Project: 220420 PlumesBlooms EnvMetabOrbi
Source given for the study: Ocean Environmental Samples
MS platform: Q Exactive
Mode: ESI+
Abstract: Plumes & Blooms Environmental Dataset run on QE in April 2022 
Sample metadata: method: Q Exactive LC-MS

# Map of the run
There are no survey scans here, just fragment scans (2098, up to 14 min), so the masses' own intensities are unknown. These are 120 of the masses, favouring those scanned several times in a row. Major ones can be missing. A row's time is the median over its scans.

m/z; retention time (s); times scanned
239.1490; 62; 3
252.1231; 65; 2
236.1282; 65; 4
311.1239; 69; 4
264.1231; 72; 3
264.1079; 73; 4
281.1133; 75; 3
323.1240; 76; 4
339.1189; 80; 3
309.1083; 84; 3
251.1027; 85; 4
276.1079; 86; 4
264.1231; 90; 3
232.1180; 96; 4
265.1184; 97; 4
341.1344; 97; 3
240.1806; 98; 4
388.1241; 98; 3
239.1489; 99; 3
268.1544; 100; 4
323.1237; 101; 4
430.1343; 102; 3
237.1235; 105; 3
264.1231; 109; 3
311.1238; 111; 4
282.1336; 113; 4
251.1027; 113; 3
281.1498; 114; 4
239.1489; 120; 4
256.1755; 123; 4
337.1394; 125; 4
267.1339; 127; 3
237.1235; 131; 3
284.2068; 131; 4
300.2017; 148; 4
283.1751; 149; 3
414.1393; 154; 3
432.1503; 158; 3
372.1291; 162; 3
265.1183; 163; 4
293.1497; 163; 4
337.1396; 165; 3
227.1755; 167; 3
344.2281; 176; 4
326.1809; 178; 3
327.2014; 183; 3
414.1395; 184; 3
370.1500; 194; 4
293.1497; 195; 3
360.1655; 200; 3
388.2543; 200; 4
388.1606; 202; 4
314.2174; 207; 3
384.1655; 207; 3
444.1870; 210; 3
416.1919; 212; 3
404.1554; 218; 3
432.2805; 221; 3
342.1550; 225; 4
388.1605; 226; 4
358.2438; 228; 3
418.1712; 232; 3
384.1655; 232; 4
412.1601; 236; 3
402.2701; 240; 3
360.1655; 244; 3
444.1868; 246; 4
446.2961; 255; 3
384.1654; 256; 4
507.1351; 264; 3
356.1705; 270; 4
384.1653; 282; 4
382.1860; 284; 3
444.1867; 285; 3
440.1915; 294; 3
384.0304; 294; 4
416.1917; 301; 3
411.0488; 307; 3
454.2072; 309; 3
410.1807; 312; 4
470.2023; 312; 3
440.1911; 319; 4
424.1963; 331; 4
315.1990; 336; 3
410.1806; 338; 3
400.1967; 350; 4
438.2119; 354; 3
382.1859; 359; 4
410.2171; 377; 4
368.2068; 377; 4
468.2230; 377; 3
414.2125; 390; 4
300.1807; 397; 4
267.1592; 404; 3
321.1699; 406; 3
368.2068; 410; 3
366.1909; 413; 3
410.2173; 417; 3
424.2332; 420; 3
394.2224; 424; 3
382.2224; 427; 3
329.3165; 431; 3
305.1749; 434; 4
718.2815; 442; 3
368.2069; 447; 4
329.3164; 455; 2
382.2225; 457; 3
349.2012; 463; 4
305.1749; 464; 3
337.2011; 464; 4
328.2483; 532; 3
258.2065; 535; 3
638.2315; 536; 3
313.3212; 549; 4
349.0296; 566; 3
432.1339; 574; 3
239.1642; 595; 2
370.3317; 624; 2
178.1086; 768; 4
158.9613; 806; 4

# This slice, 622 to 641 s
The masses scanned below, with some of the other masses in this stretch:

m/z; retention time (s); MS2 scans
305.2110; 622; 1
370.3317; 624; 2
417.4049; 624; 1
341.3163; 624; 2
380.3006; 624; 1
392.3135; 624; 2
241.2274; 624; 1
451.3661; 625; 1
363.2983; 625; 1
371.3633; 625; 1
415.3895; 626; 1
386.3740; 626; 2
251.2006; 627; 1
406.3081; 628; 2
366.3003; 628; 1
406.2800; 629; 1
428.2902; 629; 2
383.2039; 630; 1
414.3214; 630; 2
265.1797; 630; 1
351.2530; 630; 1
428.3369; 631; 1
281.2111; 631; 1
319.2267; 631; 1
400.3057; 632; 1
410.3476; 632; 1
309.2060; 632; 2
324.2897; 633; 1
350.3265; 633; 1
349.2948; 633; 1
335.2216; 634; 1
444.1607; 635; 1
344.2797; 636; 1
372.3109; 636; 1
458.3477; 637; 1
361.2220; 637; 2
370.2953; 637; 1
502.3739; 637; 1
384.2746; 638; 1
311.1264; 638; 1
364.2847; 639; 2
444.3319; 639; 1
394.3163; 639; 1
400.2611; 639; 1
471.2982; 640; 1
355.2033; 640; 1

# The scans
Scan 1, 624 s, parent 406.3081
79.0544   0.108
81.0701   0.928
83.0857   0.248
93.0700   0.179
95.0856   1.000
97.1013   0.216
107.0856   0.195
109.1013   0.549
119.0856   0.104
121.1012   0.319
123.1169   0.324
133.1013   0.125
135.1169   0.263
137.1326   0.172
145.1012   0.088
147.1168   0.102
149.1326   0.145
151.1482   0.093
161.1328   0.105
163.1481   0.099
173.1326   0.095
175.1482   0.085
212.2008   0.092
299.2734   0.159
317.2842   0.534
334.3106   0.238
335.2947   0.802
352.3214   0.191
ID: By mass alone: 173.1326 C13H17+, 163.1481 C12H19+, 161.1328 C12H17+, 151.1482 C11H19+, 149.1326 C11H17+, 147.1168 C11H15+, 145.1012 C11H13+, 137.1326 C10H17+, 135.1169 C10H15+, 133.1013 C10H13+, 123.1169 C9H15+, 121.1012 C9H13+, 119.0856 C9H11+, 109.1013 C8H13+, 107.0856 C8H11+, 97.1013 C7H13+, 95.0856 C7H11+, 93.0700 C7H9+, 83.0857 C6H11+, 81.0701 C6H9+, 79.0544 C6H7+. Tentative formulas, best first: C21H45NO4P+ 0.47. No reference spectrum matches.

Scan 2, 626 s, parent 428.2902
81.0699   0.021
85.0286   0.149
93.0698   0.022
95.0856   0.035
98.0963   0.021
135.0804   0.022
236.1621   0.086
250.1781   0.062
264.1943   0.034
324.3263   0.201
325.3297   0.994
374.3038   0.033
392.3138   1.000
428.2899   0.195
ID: Neutral losses: HCl to 392.3138. By mass alone: 85.0286 C4H5O2+. No formula scored well. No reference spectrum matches.

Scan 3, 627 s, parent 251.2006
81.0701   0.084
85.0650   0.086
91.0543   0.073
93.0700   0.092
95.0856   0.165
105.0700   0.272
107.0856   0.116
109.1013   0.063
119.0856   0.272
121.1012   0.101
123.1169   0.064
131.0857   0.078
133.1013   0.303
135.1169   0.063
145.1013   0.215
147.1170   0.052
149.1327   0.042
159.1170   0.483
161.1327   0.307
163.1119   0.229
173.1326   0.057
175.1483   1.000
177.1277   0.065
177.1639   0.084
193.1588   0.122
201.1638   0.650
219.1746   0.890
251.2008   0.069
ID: Composition C16H27O2+; not identified further. Confidence 1.00.
Assigned peaks:
  m/z 251.2008 precursor
  m/z 219.1746 C15H23O+
  m/z 201.1638 C15H21+
  m/z 193.1588 C13H21O+
  m/z 177.1639 C13H21+
  m/z 177.1277 C12H17O+
  m/z 175.1483 C13H19+
  m/z 173.1326 C13H17+
  m/z 163.1119 C11H15O+
  m/z 161.1327 C12H17+
  m/z 149.1327 C11H17+
  m/z 147.1170 C11H15+
  m/z 135.1169 C10H15+
  m/z 133.1013 C10H13+
  m/z 131.0857 C10H11+
  m/z 123.1169 C9H15+
  m/z 121.1012 C9H13+
  m/z 119.0856 C9H11+
  m/z 109.1013 C8H13+
  m/z 107.0856 C8H11+
  m/z 105.0700 C8H9+
  m/z 95.0856 C7H11+
  m/z 93.0700 C7H9+
  m/z 91.0543 C7H7+
  m/z 85.0650 C5H9O+
  m/z 81.0701 C6H9+

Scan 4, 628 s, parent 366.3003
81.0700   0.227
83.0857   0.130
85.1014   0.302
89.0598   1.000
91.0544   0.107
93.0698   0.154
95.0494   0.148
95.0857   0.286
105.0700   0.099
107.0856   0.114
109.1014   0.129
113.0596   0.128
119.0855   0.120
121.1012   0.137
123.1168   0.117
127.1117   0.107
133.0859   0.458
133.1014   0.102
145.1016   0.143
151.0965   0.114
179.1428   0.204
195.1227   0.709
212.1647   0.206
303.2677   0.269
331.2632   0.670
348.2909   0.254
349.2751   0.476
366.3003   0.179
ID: Composition C22H40NO3+; not identified further. Confidence 1.00.
Assigned peaks:
  m/z 366.3003 precursor
  m/z 348.2909 C22H38NO2+
  m/z 331.2632 C22H35O2+
  m/z 303.2677 C21H35O+
  m/z 212.1647 C12H22NO2+
  m/z 179.1428 C12H19O+
  m/z 145.1016 C11H13+
  m/z 133.1014 C10H13+
  m/z 127.1117 C8H15O+
  m/z 123.1168 C9H15+
  m/z 121.1012 C9H13+
  m/z 119.0855 C9H11+
  m/z 113.0596 C6H9O2+
  m/z 109.1014 C8H13+
  m/z 107.0856 C8H11+
  m/z 105.0700 C8H9+
  m/z 95.0857 C7H11+
  m/z 95.0494 C6H7O+
  m/z 93.0698 C7H9+
  m/z 91.0544 C7H7+
  m/z 85.1014 C6H13+
  m/z 83.0857 C6H11+
  m/z 81.0700 C6H9+

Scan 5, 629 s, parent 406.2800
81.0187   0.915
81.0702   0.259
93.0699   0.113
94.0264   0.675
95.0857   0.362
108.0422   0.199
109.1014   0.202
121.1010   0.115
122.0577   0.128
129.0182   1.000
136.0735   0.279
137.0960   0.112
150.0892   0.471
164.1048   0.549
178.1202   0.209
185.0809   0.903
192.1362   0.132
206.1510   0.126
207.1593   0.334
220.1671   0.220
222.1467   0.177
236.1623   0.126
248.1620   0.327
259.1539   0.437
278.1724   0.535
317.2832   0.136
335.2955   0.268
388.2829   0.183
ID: C20H40NO7+; most likely C20H36O7 as [M+NH4]+. No structure assigned. A better scan would help confirm this. Confidence 0.93.
Assigned peaks:
  m/z 259.1539 C13H23O5+
  m/z 207.1593 C10H23O4+
  m/z 185.0809 C9H13O4+
  m/z 137.0960 C9H13O+
  m/z 129.0182 C5H5O4+
  m/z 121.1010 C9H13+
  m/z 109.1014 C8H13+
  m/z 95.0857 C7H11+
  m/z 93.0699 C7H9+
  m/z 81.0702 C6H9+

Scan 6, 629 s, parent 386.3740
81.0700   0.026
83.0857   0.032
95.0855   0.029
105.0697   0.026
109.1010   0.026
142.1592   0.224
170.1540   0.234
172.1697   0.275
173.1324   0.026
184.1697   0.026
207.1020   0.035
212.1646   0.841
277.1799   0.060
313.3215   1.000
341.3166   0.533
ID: Ion formula probably C22H48N3O2+. Confidence 0.85.
Assigned peaks:
  m/z 341.3166 C20H41N2O2+
  m/z 313.3215 C19H41N2O+
  m/z 212.1646 C12H22NO2+
  m/z 172.1697 C10H22NO+
  m/z 170.1540 C10H20NO+
  m/z 142.1592 C9H20N+

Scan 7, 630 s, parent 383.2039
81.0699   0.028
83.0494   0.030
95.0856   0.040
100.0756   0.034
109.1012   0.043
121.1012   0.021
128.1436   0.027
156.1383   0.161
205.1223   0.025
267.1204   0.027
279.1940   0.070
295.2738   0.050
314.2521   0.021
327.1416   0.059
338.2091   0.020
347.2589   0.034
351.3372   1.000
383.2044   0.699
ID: Composition C18H32NaO7+; not identified further. This ion alone may not settle the call.

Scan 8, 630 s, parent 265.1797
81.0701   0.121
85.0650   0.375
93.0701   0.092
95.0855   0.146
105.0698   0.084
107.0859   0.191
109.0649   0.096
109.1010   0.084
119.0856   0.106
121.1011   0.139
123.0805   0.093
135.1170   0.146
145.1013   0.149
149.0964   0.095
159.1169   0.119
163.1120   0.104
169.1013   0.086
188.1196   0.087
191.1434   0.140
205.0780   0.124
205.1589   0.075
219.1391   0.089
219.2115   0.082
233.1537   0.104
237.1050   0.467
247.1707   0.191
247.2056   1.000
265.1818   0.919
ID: Neutral losses: CH4O to 233.1537. By mass alone: 163.1120 C11H15O+, 159.1169 C12H15+, 149.0964 C10H13O+, 145.1013 C11H13+, 135.1170 C10H15+, 123.0805 C8H11O+, 121.1011 C9H13+, 119.0856 C9H11+, 109.1010 C8H13+, 109.0649 C7H9O+, 107.0859 C8H11+, 105.0698 C8H9+, 95.0855 C7H11+, 93.0701 C7H9+, 85.0650 C5H9O+, 81.0701 C6H9+. No formula scored well. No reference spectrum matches.

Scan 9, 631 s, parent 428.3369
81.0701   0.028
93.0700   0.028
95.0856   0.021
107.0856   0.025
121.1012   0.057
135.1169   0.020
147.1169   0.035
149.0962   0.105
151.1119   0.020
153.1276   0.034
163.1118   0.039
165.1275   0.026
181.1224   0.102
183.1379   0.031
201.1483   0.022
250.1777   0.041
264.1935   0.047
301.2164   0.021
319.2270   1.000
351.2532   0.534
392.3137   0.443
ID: Ion formula probably C24H46NO5+. This spectrum alone may not be enough to confirm it.

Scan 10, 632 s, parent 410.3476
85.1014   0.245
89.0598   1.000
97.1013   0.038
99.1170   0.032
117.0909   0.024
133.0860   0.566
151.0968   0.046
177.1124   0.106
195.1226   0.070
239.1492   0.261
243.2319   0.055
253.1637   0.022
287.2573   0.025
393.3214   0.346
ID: [M+NH4]+ of C21H44O6; a weak lead is 2-[2-[2-[2-(2-undecoxyethoxy)ethoxy]ethoxy]ethoxy]ethanol, CCCCCCCCCCCOCCOCCOCCOCCOCCO or something close to it. Confidence 0.66.
Assigned peaks:
  m/z 393.3214 C21H45O6+
  m/z 239.1492 C10H23O6+
  m/z 195.1226 C8H19O5+
  m/z 151.0968 C6H15O4+
  m/z 85.1014 C6H13+

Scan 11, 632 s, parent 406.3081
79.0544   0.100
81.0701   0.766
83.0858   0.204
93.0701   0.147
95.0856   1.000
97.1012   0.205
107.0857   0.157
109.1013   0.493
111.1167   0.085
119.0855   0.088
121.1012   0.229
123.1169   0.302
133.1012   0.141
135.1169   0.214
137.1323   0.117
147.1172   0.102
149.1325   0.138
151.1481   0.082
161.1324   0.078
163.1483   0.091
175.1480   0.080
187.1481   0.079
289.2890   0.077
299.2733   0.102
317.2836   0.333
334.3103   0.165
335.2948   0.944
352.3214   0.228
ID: By mass alone: 163.1483 C12H19+, 161.1324 C12H17+, 151.1481 C11H19+, 149.1325 C11H17+, 147.1172 C11H15+, 137.1323 C10H17+, 135.1169 C10H15+, 133.1012 C10H13+, 123.1169 C9H15+, 121.1012 C9H13+, 119.0855 C9H11+, 111.1167 C8H15+, 109.1013 C8H13+, 107.0857 C8H11+, 97.1012 C7H13+, 95.0856 C7H11+, 93.0701 C7H9+, 83.0858 C6H11+, 81.0701 C6H9+, 79.0544 C6H7+. Tentative formulas, best first: C21H45NO4P+ 0.49. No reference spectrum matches.

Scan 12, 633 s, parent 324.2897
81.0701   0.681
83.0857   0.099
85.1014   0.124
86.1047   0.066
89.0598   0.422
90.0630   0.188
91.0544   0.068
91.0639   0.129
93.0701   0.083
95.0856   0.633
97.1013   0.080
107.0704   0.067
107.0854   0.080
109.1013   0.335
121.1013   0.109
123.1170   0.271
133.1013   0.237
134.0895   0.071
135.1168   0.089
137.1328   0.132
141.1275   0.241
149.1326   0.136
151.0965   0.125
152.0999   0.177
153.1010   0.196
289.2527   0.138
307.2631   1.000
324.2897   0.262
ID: Composition C20H38NO2+; not identified further. Confidence 1.00.
Assigned peaks:
  m/z 324.2897 precursor
  m/z 307.2631 C20H35O2+
  m/z 289.2527 C20H33O+
  m/z 149.1326 C11H17+
  m/z 141.1275 C9H17O+
  m/z 137.1328 C10H17+
  m/z 135.1168 C10H15+
  m/z 133.1013 C10H13+
  m/z 123.1170 C9H15+
  m/z 121.1013 C9H13+
  m/z 109.1013 C8H13+
  m/z 107.0854 C8H11+
  m/z 97.1013 C7H13+
  m/z 95.0856 C7H11+
  m/z 93.0701 C7H9+
  m/z 91.0544 C7H7+
  m/z 85.1014 C6H13+
  m/z 83.0857 C6H11+
  m/z 81.0701 C6H9+

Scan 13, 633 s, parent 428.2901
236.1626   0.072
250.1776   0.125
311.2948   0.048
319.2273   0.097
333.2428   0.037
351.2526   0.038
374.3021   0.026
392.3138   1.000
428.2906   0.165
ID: Ion formula probably C22H44ClNNaO3+. Confidence 0.65.
Assigned peaks:
  m/z 428.2906 precursor
  m/z 392.3138 C22H43NNaO3+
  m/z 311.2948 C20H39O2+
  m/z 250.1776 C13H25NNaO2+
  m/z 236.1626 C12H23NNaO2+
Structure candidates for C22H44ClNO3 [M+Na]+, most likely first:
  CCCCCCCCC(O)C(Cl)CCCCCCCCCC(=O)NCCO (in silico): 8%
  2-(2-chloroethylamino)ethyl 12-hydroxyoctadecanoate, CCCCCCC(O)CCCCCCCCCCC(=O)OCCNCCCl: 4%
  other: 88%

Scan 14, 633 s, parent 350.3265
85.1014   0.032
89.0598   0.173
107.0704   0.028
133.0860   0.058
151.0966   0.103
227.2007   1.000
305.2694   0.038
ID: Composition C19H44NO4+; not identified further. A better scan would help confirm this. Much of the strong signal is not assigned to this ion.

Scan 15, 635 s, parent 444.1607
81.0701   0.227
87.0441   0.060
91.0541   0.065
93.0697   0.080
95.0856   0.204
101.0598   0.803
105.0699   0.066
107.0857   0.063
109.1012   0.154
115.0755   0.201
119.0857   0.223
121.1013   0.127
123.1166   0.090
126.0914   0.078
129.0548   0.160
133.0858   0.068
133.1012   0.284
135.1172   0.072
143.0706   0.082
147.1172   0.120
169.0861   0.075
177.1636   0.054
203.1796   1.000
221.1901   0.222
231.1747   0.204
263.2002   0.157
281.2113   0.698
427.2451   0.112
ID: By mass alone: 169.0861 C9H13O3+, 147.1172 C11H15+, 143.0706 C7H11O3+, 135.1172 C10H15+, 133.1012 C10H13+, 133.0858 C6H13O3+, 129.0548 C6H9O3+, 126.0914 C7H12NO+, 123.1166 C9H15+, 121.1013 C9H13+, 119.0857 C9H11+, 115.0755 C6H11O2+, 109.1012 C8H13+, 107.0857 C8H11+, 105.0699 C8H9+, 101.0598 C5H9O2+, 95.0856 C7H11+, 93.0697 C7H9+, 91.0541 C7H7+, 87.0441 C4H7O2+, 81.0701 C6H9+. No formula scored well. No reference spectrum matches.

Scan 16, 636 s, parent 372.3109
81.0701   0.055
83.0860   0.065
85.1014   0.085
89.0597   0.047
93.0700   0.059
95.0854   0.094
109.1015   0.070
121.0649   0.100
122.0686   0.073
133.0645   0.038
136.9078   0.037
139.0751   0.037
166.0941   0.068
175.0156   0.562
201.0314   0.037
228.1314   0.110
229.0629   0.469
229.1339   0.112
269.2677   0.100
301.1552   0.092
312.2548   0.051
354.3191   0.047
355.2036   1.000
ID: Composition C21H42NO4+; not identified further. A better scan would help confirm this. Much of the strong signal is not assigned to this ion.

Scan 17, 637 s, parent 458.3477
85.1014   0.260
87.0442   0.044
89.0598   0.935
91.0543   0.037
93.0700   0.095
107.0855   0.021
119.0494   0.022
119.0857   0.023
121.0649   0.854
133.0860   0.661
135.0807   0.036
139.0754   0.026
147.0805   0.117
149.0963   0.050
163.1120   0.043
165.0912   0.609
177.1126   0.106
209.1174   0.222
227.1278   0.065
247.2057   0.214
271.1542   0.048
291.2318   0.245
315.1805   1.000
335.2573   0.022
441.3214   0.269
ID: C25H48NO6+; most likely C25H44O6 as [M+NH4]+. No structure assigned. Confidence 1.00.
Assigned peaks:
  m/z 441.3214 C25H45O6+
  m/z 315.1805 C16H27O6+
  m/z 271.1542 C14H23O5+
  m/z 247.2057 C17H27O+
  m/z 227.1278 C12H19O4+
  m/z 209.1174 C12H17O3+
  m/z 165.0912 C10H13O2+
  m/z 163.1120 C11H15O+
  m/z 149.0963 C10H13O+
  m/z 147.0805 C10H11O+
  m/z 121.0649 C8H9O+
  m/z 93.0700 C7H9+
  m/z 87.0442 C4H7O2+
  m/z 85.1014 C6H13+
Structure candidates for C25H44O6 [M+NH4]+, most likely first:
  CCCCCCC(C)(C)c1ccc(OCCOCCOCCOCCOCCO)cc1: 28%
  CCCCCCCCCc1ccc(OCCOCCOCCOCCOCCO)cc1: 14%
  other: 58%

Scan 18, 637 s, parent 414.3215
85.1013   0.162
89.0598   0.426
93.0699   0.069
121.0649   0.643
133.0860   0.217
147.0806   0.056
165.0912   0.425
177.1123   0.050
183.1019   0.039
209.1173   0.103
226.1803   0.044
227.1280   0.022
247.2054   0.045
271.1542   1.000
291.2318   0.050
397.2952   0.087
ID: C23H44NO5+; most likely C23H40O5 as [M+NH4]+. No structure assigned. Confidence 1.00.
Assigned peaks:
  m/z 397.2952 C23H41O5+
  m/z 271.1542 C14H23O5+
  m/z 226.1803 C13H24NO2+
  m/z 209.1173 C12H17O3+
  m/z 165.0912 C10H13O2+
  m/z 147.0806 C10H11O+
  m/z 121.0649 C8H9O+
  m/z 93.0699 C7H9+
  m/z 85.1013 C6H13+

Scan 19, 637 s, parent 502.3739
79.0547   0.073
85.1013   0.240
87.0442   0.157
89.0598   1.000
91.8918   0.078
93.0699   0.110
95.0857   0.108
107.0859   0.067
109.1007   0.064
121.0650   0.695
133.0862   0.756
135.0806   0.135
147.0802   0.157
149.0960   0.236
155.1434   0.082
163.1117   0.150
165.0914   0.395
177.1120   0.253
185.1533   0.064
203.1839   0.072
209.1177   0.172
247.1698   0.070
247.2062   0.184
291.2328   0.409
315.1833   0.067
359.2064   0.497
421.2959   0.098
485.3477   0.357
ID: C27H52NO7+; most likely C27H48O7 as [M+NH4]+. No structure assigned. Confidence 0.98.
Assigned peaks:
  m/z 485.3477 C27H49O7+
  m/z 421.2959 C25H41O5+
  m/z 359.2064 C18H31O7+
  m/z 247.2062 C17H27O+
  m/z 247.1698 C16H23O2+
  m/z 209.1177 C12H17O3+
  m/z 185.1533 C11H21O2+
  m/z 165.0914 C10H13O2+
  m/z 163.1117 C11H15O+
  m/z 155.1434 C10H19O+
  m/z 149.0960 C10H13O+
  m/z 147.0802 C10H11O+
  m/z 135.0806 C9H11O+
  m/z 121.0650 C8H9O+
  m/z 109.1007 C8H13+
  m/z 107.0859 C8H11+
  m/z 95.0857 C7H11+
  m/z 93.0699 C7H9+
  m/z 87.0442 C4H7O2+
  m/z 85.1013 C6H13+
  m/z 79.0547 C6H7+
Structure candidates for C27H48O7 [M+NH4]+, most likely first:
  CCCCCCC(C)(C)c1ccc(OCCOCCOCCOCCOCCOCCO)cc1: 21%
  CCCCCCCCCc1ccc(OCCOCCOCCOCCOCCOCCO)cc1: 14%
  other: 65%

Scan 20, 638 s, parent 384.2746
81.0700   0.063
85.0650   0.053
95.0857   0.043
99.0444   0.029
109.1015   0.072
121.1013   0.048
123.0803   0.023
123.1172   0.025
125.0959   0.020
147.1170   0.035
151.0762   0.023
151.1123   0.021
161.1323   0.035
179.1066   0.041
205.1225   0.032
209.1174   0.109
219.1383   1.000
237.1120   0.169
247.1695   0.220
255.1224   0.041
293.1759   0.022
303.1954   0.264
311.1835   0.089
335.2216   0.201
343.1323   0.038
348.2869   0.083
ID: C21H38NO5+; most likely C21H34O5 as [M+NH4]+. No structure assigned. Much of the strong signal is not assigned to this ion.

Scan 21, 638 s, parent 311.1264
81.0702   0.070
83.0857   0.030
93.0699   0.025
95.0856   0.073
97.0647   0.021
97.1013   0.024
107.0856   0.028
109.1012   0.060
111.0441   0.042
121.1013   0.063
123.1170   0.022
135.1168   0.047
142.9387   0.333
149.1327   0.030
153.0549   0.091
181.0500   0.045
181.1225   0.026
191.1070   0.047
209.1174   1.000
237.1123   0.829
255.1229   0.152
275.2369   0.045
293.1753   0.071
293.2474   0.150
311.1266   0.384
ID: By mass alone: 153.0549 C8H9O3+, 121.1013 C9H13+, 109.1012 C8H13+, 95.0856 C7H11+, 81.0702 C6H9+. No formula scored well. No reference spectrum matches.

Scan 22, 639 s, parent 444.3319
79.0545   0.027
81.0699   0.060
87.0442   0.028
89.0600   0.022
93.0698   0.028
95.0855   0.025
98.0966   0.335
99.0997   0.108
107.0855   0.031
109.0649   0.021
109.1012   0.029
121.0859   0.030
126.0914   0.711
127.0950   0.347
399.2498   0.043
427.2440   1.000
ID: Composition C24H46NO6+; not identified further. A better scan would help confirm this. Much of the strong signal is not assigned to this ion.

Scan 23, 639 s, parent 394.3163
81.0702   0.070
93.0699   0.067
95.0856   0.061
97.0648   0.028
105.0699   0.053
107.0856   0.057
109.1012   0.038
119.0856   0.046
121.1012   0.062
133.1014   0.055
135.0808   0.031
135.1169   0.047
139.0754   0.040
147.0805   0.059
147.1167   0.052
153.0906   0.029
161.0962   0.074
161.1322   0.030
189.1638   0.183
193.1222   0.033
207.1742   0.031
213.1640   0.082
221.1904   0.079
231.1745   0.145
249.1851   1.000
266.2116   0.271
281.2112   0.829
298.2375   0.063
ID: Composition C20H44NO6+; not identified further. A better scan would help confirm this. Much of the strong signal is not assigned to this ion.

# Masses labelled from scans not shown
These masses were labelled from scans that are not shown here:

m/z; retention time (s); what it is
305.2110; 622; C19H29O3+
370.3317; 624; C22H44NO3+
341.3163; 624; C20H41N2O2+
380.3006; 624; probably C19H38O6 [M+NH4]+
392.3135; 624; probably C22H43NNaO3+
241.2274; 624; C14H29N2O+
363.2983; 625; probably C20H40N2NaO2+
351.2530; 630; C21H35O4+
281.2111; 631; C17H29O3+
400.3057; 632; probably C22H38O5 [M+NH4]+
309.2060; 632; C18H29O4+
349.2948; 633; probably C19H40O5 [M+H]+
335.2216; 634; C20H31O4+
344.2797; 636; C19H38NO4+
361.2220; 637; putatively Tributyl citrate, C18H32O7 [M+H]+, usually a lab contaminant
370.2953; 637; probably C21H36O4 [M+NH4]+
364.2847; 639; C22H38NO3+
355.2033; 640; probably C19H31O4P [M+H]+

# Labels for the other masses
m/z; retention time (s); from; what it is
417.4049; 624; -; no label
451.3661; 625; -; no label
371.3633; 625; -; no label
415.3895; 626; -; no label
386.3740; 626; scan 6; tentatively C22H48N3O2+
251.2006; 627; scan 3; C16H27O2+
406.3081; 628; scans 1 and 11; no label
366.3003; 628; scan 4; C22H40NO3+
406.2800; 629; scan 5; probably C20H36O7 [M+NH4]+
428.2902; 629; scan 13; tentatively C22H44ClNNaO3+
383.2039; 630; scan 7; probably C18H32NaO7+
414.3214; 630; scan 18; probably C23H40O5 [M+NH4]+
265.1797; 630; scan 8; no label
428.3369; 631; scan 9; tentatively C24H46NO5+
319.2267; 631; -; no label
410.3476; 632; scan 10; tentatively 2-[2-[2-[2-(2-undecoxyethoxy)ethoxy]ethoxy]ethoxy]ethanol or an isomer, C21H44O6 [M+NH4]+, usually a lab contaminant
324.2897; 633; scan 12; C20H38NO2+
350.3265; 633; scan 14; probably C19H44NO4+ (the spectrum may be mixed)
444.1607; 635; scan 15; no label
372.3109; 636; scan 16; probably C21H42NO4+ (the spectrum may be mixed)
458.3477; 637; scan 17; probably C25H44O6 [M+NH4]+
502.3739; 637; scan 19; probably C27H48O7 [M+NH4]+
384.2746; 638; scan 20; probably C21H34O5 [M+NH4]+ (the spectrum may be mixed)
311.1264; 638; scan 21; no label
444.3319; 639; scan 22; probably C24H46NO6+ (the spectrum may be mixed)
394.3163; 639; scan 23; probably C20H44NO6+ (the spectrum may be mixed)
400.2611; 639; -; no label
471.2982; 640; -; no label